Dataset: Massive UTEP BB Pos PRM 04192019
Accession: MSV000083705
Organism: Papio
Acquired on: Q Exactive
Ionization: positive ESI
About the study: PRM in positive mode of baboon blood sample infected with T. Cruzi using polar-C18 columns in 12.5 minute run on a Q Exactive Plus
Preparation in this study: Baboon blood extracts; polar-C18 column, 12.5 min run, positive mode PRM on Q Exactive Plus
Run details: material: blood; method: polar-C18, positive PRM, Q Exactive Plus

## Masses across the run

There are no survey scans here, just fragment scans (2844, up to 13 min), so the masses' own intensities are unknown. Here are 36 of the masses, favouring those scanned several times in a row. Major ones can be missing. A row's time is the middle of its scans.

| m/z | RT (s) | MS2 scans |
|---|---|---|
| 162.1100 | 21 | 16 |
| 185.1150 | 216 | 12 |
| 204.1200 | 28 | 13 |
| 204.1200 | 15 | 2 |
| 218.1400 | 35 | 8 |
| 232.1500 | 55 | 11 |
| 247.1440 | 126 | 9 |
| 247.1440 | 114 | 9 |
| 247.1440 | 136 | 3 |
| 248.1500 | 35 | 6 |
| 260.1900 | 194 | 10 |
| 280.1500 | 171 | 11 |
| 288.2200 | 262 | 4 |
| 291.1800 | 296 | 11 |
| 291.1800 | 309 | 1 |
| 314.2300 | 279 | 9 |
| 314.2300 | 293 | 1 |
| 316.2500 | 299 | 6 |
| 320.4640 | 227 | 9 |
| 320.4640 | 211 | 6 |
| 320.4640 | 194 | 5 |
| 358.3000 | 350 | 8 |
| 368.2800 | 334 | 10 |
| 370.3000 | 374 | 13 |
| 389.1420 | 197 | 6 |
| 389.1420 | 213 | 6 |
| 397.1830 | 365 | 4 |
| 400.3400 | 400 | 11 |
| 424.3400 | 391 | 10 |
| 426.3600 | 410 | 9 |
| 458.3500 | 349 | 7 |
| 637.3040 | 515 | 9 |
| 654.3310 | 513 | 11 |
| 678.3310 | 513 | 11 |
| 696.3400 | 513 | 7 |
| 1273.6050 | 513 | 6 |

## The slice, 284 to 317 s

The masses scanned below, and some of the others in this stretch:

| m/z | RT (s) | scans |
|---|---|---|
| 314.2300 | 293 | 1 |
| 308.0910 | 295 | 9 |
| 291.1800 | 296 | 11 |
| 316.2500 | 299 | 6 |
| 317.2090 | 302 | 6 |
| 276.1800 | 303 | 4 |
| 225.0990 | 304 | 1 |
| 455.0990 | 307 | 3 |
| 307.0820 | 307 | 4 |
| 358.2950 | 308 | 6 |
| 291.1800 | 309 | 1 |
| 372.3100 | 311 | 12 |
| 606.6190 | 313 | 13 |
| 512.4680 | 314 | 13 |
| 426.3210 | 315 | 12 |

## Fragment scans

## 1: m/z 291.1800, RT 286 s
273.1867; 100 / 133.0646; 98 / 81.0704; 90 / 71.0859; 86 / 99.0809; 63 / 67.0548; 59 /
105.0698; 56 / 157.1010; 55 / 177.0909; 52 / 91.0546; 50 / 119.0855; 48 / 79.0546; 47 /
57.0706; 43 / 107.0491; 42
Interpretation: Ion C14H27O6+, likely [M+H]+ of C14H26O6; structure open. This scan alone may not settle the call.
Candidates for C14H26O6 [M+H]+, with the chance of each: 6-[2-(2-butoxyethoxy)ethoxy]-6-oxohexanoic acid, CCCCOCCOCCOC(=O)CCCCC(=O)O: 42% | something else: 58%
Annotated peaks: 177.0909: C11H13O2+ | 157.1010: C12H13+ | 133.0646: C9H9O+ | 119.0855: C9H11+ | 107.0491: C7H7O+ | 105.0698: C8H9+ | 99.0809: C6H11O+ (C8H16O5 lost) | 91.0546: C7H7+ | 81.0704: C6H9+ | 79.0546: C6H7+ | 71.0859: C5H11+ | 67.0548: C5H7+ | 57.0706: C4H9+

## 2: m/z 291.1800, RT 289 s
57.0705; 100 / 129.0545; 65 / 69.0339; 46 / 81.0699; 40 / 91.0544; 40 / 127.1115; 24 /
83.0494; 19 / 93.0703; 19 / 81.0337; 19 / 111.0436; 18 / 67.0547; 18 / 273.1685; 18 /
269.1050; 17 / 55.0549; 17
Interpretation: Ion C14H27O6+, likely [M+H]+ of C14H26O6; structure open.
Annotated peaks: 273.1685: C14H25O5+ (H2O lost) | 129.0545: C6H9O3+ (C8H18O3 lost) | 127.1115: C8H15O+ (C6H12O5 lost) | 111.0436: C6H7O2+ | 93.0703: C7H9+ | 91.0544: C7H7+ | 83.0494: C5H7O+ | 81.0699: C6H9+ | 81.0337: C5H5O+ | 69.0339: C4H5O+ | 67.0547: C5H7+ | 57.0705: C4H9+ | 55.0549: C4H7+

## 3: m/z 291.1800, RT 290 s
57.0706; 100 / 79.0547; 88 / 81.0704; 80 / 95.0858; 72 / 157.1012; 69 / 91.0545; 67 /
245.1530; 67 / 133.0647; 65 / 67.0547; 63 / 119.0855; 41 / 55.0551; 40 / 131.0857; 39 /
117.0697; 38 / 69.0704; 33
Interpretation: Ion C14H27O6+, likely [M+H]+ of C14H26O6; structure open. This scan alone may not settle the call.
Candidates for C14H26O6 [M+H]+, with the chance of each: 6-[2-(2-butoxyethoxy)ethoxy]-6-oxohexanoic acid, CCCCOCCOCCOC(=O)CCCCC(=O)O: 38% | something else: 62%
Annotated peaks: 157.1012: C12H13+ | 133.0647: C9H9O+ | 131.0857: C10H11+ | 119.0855: C9H11+ | 117.0697: C9H9+ | 95.0858: C7H11+ (C7H16O6 lost) | 91.0545: C7H7+ | 81.0704: C6H9+ | 79.0547: C6H7+ | 69.0704: C5H9+ | 67.0547: C5H7+ | 57.0706: C4H9+ | 55.0551: C4H7+

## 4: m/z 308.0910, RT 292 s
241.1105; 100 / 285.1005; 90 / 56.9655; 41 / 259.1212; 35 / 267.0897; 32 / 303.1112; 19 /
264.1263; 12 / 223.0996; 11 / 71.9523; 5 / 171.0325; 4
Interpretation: Likely metal adduct ion.

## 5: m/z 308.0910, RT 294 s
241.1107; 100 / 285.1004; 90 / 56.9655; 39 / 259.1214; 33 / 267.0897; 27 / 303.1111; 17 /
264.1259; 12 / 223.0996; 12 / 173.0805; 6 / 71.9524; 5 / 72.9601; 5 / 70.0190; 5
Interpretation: Likely metal adduct ion.

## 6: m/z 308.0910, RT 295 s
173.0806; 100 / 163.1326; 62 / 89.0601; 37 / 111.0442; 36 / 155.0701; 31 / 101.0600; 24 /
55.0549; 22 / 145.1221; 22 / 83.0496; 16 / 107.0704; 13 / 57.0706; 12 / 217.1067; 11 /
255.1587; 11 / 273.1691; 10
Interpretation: By mass alone: 107.0704 C4H11O3+, 89.0601 C4H9O2+, 57.0706 C4H9+, 55.0549 C4H7+. Commonly read as 89.0601 (polyethylene glycol unit), though other structures fit. Candidate ion formulas, none certain: C10H18N3O6S+, score 0.18.

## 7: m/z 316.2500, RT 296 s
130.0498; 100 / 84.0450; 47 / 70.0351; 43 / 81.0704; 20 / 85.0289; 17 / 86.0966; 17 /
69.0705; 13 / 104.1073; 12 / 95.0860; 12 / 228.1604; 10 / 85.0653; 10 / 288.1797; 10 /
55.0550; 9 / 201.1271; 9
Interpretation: The ion is C17H34NO4+. Likely class: Fatty Acyls. This scan alone may not settle the call.
Annotated peaks: 228.1604: C12H22NO3+ (C5H12O lost) | 130.0498: C5H8NO3+ (C12H26O lost) | 104.1073: C5H14NO+ | 95.0860: C7H11+ | 86.0966: C5H12N+ | 85.0653: C5H9O+ | 85.0289: C4H5O2+ | 84.0450: C4H6NO+ | 81.0704: C6H9+ | 69.0705: C5H9+ | 55.0550: C4H7+

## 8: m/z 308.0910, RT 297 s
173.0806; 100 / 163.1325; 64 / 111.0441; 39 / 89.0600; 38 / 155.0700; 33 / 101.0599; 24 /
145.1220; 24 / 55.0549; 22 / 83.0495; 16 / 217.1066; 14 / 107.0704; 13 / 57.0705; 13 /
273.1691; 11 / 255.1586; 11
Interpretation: By mass alone: 107.0704 C4H11O3+, 89.0600 C4H9O2+, 57.0705 C4H9+, 55.0549 C4H7+. Commonly read as 89.0600 (polyethylene glycol unit), though other structures fit. Candidate ion formulas, none certain: C10H18N3O6S+, score 0.15.

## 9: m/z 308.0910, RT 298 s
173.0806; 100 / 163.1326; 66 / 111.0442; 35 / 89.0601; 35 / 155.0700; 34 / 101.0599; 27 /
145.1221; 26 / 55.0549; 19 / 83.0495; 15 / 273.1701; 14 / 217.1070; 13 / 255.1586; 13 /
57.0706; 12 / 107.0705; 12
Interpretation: By mass alone: 107.0705 C4H11O3+, 89.0601 C4H9O2+, 57.0706 C4H9+, 55.0549 C4H7+. Commonly read as 89.0601 (polyethylene glycol unit), though other structures fit. Candidate ion formulas, none certain: C10H18N3O6S+, score 0.15.

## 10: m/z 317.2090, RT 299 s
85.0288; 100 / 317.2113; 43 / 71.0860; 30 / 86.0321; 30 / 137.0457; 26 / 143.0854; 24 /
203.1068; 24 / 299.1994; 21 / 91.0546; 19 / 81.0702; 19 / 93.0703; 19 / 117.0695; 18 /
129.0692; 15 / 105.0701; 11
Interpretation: Ion C20H29O3+, likely [M+H]+ of C20H28O3; structure open.
Annotated peaks: 317.2113: C20H29O3+ (precursor) | 299.1994: C20H27O2+ (H2O lost) | 203.1068: C13H15O2+ (C7H14O lost) | 143.0854: C11H11+ (C9H18O3 lost) | 129.0692: C10H9+ (C10H20O3 lost) | 117.0695: C9H9+ | 105.0701: C8H9+ | 93.0703: C7H9+ | 91.0546: C7H7+ | 85.0288: C4H5O2+ | 81.0702: C6H9+ | 71.0860: C5H11+

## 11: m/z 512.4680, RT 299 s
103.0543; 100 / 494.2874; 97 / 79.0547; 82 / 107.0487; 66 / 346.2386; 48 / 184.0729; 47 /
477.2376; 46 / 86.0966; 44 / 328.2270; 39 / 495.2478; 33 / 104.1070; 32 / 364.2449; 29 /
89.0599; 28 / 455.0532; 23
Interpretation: By mass alone: 104.1070 C5H14NO+, 103.0543 C8H7+, 89.0599 C4H9O2+, 86.0966 C5H12N+, 79.0547 C6H7+. Commonly read as 104.1070 (choline), 89.0599 (polyethylene glycol unit), though other structures fit.

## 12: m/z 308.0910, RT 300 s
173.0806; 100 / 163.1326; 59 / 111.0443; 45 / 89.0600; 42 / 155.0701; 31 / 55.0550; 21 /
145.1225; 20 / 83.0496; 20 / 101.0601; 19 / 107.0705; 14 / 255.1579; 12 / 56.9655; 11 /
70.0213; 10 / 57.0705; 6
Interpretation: By mass alone: 107.0705 C4H11O3+, 89.0600 C4H9O2+, 57.0705 C4H9+, 55.0550 C4H7+. Commonly read as 89.0600 (polyethylene glycol unit), though other structures fit. Candidate ion formulas, none certain: C10H18N3O6S+, score 0.13.

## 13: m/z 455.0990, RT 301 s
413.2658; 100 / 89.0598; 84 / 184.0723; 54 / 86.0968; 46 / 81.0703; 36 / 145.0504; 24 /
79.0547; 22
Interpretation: By mass alone: 89.0598 C4H9O2+, 86.0968 C5H12N+, 81.0703 C6H9+, 79.0547 C6H7+. Commonly read as 89.0598 (polyethylene glycol unit), though other structures fit.

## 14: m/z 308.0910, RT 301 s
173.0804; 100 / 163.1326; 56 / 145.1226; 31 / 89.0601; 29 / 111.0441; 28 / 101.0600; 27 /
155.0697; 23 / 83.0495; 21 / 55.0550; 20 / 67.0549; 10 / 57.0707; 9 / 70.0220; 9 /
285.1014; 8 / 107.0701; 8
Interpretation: By mass alone: 107.0701 C4H11O3+, 89.0601 C4H9O2+, 67.0549 C5H7+, 57.0707 C4H9+, 55.0550 C4H7+. Commonly read as 89.0601 (polyethylene glycol unit), though other structures fit. Candidate ion formulas, none certain: C10H18N3O6S+, score 0.16.

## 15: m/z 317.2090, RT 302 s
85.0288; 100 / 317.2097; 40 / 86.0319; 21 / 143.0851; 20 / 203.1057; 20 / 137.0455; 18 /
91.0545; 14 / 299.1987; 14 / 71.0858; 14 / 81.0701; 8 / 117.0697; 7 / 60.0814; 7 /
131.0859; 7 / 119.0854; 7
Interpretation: Ion C20H29O3+, likely [M+H]+ of C20H28O3; structure open.
Annotated peaks: 317.2097: C20H29O3+ (precursor) | 299.1987: C20H27O2+ (H2O lost) | 203.1057: C13H15O2+ (C7H14O lost) | 143.0851: C11H11+ (C9H18O3 lost) | 131.0859: C10H11+ (C10H18O3 lost) | 119.0854: C9H11+ (C11H18O3 lost) | 117.0697: C9H9+ | 91.0545: C7H7+ | 85.0288: C4H5O2+ | 81.0701: C6H9+ | 71.0858: C5H11+

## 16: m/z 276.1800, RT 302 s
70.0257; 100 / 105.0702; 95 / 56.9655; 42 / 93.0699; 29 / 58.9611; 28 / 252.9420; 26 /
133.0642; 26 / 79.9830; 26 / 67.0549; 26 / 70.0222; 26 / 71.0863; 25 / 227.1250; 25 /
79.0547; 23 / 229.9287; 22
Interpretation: The ion is C13H26NO5+. This scan alone may not settle the call.

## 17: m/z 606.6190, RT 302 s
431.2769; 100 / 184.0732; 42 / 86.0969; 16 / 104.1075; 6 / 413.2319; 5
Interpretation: By mass alone: 104.1075 C5H14NO+, 86.0969 C5H12N+.

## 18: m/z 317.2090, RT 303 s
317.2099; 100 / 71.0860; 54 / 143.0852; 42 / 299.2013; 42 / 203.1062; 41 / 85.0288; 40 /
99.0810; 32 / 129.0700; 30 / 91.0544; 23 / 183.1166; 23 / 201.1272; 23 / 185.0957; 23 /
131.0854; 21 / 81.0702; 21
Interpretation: Precursor loses H2O to 299.2013. By mass alone: 129.0700 C10H9+, 91.0544 C7H7+, 85.0288 C4H5O2+, 81.0702 C6H9+, 71.0860 C5H11+. Commonly read as 91.0544 (benzyl or tropylium), though other structures fit.

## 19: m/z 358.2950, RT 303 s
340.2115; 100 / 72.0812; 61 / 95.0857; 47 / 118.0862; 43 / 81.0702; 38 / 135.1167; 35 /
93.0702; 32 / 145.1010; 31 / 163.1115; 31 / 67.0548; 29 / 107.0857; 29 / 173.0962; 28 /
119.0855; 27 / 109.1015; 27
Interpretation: Ion formula probably C20H40NO4+. This scan alone may not settle the call.
Annotated peaks: 173.0962: C12H13O+ | 163.1115: C11H15O+ | 145.1010: C11H13+ | 135.1167: C10H15+ | 119.0855: C9H11+ | 109.1015: C8H13+ | 107.0857: C8H11+ | 95.0857: C7H11+ | 93.0702: C7H9+ | 81.0702: C6H9+ | 67.0548: C5H7+

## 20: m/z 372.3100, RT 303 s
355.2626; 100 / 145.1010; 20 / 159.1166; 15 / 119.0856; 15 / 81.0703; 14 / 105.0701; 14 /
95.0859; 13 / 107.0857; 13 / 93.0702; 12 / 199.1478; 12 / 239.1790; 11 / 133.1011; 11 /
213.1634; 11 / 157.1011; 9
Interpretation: The ion is C21H42NO4+. This scan alone may not settle the call.
Candidates for C21H38O4 [M+NH4]+, with the chance of each: Rioprostil, CCCCC(C)(O)CC=CC1C(O)CC(=O)C1CCCCCCCO: 11% | something else: 89%
Annotated peaks: 199.1478: C15H19+ | 159.1166: C12H15+ | 157.1011: C12H13+ | 145.1010: C11H13+ | 133.1011: C10H13+ | 119.0856: C9H11+ | 107.0857: C8H11+ | 105.0701: C8H9+ | 95.0859: C7H11+ | 93.0702: C7H9+ | 81.0703: C6H9+

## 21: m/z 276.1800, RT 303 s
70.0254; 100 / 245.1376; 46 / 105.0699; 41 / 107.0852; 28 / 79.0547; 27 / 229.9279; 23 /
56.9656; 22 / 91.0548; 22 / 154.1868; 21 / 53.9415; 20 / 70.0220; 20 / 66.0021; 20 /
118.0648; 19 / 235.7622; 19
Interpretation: The ion is C13H26NO5+. This scan alone may not settle the call.

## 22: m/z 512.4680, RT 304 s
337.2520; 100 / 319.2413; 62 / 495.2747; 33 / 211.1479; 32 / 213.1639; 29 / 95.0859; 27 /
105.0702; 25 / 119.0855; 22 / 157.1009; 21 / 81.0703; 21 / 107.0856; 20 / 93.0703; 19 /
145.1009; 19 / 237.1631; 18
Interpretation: By mass alone: 107.0856 C8H11+, 105.0702 C8H9+, 95.0859 C7H11+, 93.0703 C7H9+, 81.0703 C6H9+.

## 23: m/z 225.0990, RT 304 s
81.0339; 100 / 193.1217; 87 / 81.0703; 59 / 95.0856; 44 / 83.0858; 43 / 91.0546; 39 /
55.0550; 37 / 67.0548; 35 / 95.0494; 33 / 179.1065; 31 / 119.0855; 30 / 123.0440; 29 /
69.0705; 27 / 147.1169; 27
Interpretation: By mass alone: 95.0856 C7H11+, 91.0546 C7H7+, 83.0858 C6H11+, 81.0703 C6H9+, 69.0705 C5H9+, 67.0548 C5H7+, 55.0550 C4H7+. Commonly read as 91.0546 (benzyl or tropylium), though other structures fit.

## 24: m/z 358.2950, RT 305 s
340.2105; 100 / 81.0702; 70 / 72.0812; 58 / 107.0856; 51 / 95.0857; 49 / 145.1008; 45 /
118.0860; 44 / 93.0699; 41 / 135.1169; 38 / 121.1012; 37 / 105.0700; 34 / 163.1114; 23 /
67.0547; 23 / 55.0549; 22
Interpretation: Ion formula probably C20H40NO4+. This scan alone may not settle the call.
Annotated peaks: 163.1114: C11H15O+ | 145.1008: C11H13+ | 135.1169: C10H15+ | 121.1012: C9H13+ | 107.0856: C8H11+ | 105.0700: C8H9+ | 95.0857: C7H11+ | 93.0699: C7H9+ | 81.0702: C6H9+ | 67.0547: C5H7+ | 55.0549: C4H7+

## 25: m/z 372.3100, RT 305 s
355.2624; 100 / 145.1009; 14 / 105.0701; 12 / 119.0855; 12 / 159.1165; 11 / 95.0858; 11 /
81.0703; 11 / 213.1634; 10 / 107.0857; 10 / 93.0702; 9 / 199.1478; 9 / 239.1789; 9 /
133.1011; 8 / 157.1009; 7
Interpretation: The ion is C21H42NO4+. This scan alone may not settle the call. Much of the strong signal is not assigned to this ion.

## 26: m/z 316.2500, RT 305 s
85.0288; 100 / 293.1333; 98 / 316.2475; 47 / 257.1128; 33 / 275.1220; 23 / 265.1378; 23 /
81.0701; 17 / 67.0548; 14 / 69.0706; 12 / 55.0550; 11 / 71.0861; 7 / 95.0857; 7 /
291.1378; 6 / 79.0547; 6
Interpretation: The ion is C17H34NO4+. This scan alone may not settle the call.

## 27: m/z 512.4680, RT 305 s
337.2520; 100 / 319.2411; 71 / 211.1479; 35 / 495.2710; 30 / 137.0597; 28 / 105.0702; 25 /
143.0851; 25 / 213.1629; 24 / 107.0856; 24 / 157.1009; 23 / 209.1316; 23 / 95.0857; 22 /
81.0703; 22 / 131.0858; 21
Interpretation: By mass alone: 131.0858 C10H11+, 107.0856 C8H11+, 105.0702 C8H9+, 95.0857 C7H11+, 81.0703 C6H9+.

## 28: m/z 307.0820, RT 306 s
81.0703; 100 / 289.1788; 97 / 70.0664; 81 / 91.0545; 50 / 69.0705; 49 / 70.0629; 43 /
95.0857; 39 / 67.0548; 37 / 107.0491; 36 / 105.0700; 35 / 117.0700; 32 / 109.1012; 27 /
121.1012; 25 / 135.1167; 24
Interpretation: Ion formula probably C16H11N4O3+. The call may need more than this one scan.

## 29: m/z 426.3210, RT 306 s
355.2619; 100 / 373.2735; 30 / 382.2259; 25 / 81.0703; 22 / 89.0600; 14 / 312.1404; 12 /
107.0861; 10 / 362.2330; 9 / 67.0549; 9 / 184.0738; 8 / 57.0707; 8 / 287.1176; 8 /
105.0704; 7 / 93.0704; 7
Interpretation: Likely cholic acid, CC(CCC(=O)O)C1CCC2C3C(O)CC4CC(O)CCC4(C)C3CC(O)C12C or a close isomer (C24H40O5, [M+NH4]+). Likely class: Steroids and steroid derivatives.
Candidates for C24H40O5 [M+NH4]+, with the chance of each: cholic acid, CC(CCC(=O)O)C1CCC2C3C(O)CC4CC(O)CCC4(C)C3CC(O)C12C: 47% | Muricholic acid, CC(CCC(=O)O)C1CCC2C3C(O)C(O)C4CC(O)CCC4(C)C3CCC12C: 6% | avicholic acid, CC(CCC(=O)O)C1C(O)CC2C3C(O)CC4CC(O)CCC4(C)C3CCC21C: 5% | 3alpha,7beta,21chi-Trihydroxy-5beta-cholan-24-oic Acid, CC12CCC(O)CC1CC(O)C1C2CCC2(C)C(C(CO)CCC(=O)O)CCC12: 4% | 1beta,3alpha,7alpha-Trihydroxy-5beta-cholan-24-oic Acid, CC(CCC(=O)O)C1CCC2C3C(O)CC4CC(O)CC(O)C4(C)C3CCC12C: 4% | something else: 34%
Annotated peaks: 373.2735: C24H37O3+ (2 H2O + NH3 lost) | 355.2619: C24H35O2+ | 107.0861: C8H11+ | 105.0704: C8H9+ | 93.0704: C7H9+ | 81.0703: C6H9+ | 67.0549: C5H7+ | 57.0707: C4H9+

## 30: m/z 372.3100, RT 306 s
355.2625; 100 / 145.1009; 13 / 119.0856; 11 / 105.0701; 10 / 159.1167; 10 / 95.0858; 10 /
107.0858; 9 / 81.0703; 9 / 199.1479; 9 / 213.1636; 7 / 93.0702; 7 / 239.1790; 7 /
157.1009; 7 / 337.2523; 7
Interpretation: The ion is C21H42NO4+. This scan alone may not settle the call. Much of the strong signal is not assigned to this ion.

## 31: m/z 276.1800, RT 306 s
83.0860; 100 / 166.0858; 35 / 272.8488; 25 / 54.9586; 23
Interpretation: Ion C13H26NO5+, likely [M+NH4]+ of C13H22O5; structure open. This scan alone may not settle the call.
Annotated peaks: 83.0860: C6H11+ (C7H15NO5 lost)

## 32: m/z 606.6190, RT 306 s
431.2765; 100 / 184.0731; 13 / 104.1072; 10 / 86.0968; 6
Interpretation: By mass alone: 104.1072 C5H14NO+, 86.0968 C5H12N+.

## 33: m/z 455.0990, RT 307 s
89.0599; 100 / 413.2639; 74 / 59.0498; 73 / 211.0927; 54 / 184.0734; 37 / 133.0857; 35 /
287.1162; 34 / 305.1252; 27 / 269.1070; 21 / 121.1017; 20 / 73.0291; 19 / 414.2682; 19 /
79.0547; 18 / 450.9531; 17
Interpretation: By mass alone: 121.1017 C9H13+, 89.0599 C4H9O2+, 79.0547 C6H7+, 73.0291 C3H5O2+, 59.0498 C3H7O+. Commonly read as 89.0599 (polyethylene glycol unit), though other structures fit.

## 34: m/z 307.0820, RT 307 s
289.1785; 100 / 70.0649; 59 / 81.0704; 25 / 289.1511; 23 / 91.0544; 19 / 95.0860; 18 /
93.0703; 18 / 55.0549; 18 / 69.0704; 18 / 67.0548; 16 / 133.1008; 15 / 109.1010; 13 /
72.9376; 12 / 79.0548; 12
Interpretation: Ion formula probably C16H11N4O3+. The call may need more than this one scan.

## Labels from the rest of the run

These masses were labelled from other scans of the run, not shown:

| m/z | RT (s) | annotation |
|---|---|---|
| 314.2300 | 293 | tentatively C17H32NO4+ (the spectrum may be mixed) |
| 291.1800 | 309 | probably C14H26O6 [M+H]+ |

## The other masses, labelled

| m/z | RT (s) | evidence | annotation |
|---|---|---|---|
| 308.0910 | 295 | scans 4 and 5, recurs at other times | probably a metal adduct ion (perhaps background, or a peak's tail) |
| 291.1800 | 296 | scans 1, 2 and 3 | probably C14H26O6 [M+H]+ |
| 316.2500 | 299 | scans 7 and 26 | probably C17H34NO4+ |
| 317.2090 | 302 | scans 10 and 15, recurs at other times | probably C20H28O3 [M+H]+ (perhaps background, or a peak's tail) |
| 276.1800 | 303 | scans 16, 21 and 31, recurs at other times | probably C13H22O5 [M+NH4]+ (perhaps background, or a peak's tail) |
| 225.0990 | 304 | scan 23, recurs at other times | unassigned (perhaps background, or a peak's tail) |
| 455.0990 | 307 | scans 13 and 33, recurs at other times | unassigned (perhaps background, or a peak's tail) |
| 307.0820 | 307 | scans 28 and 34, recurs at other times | tentatively C16H11N4O3+ (perhaps background, or a peak's tail) |
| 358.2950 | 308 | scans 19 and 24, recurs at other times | tentatively C20H40NO4+ (perhaps background, or a peak's tail) |
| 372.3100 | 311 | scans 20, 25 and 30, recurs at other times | probably C21H42NO4+ (perhaps background, or a peak's tail) |
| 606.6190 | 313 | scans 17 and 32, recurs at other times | unassigned (perhaps background, or a peak's tail) |
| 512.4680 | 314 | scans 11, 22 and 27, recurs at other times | unassigned (perhaps background, or a peak's tail) |
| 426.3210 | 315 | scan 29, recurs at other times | likely cholic acid or an isomer, C24H40O5 [M+NH4]+ (perhaps background, or a peak's tail) |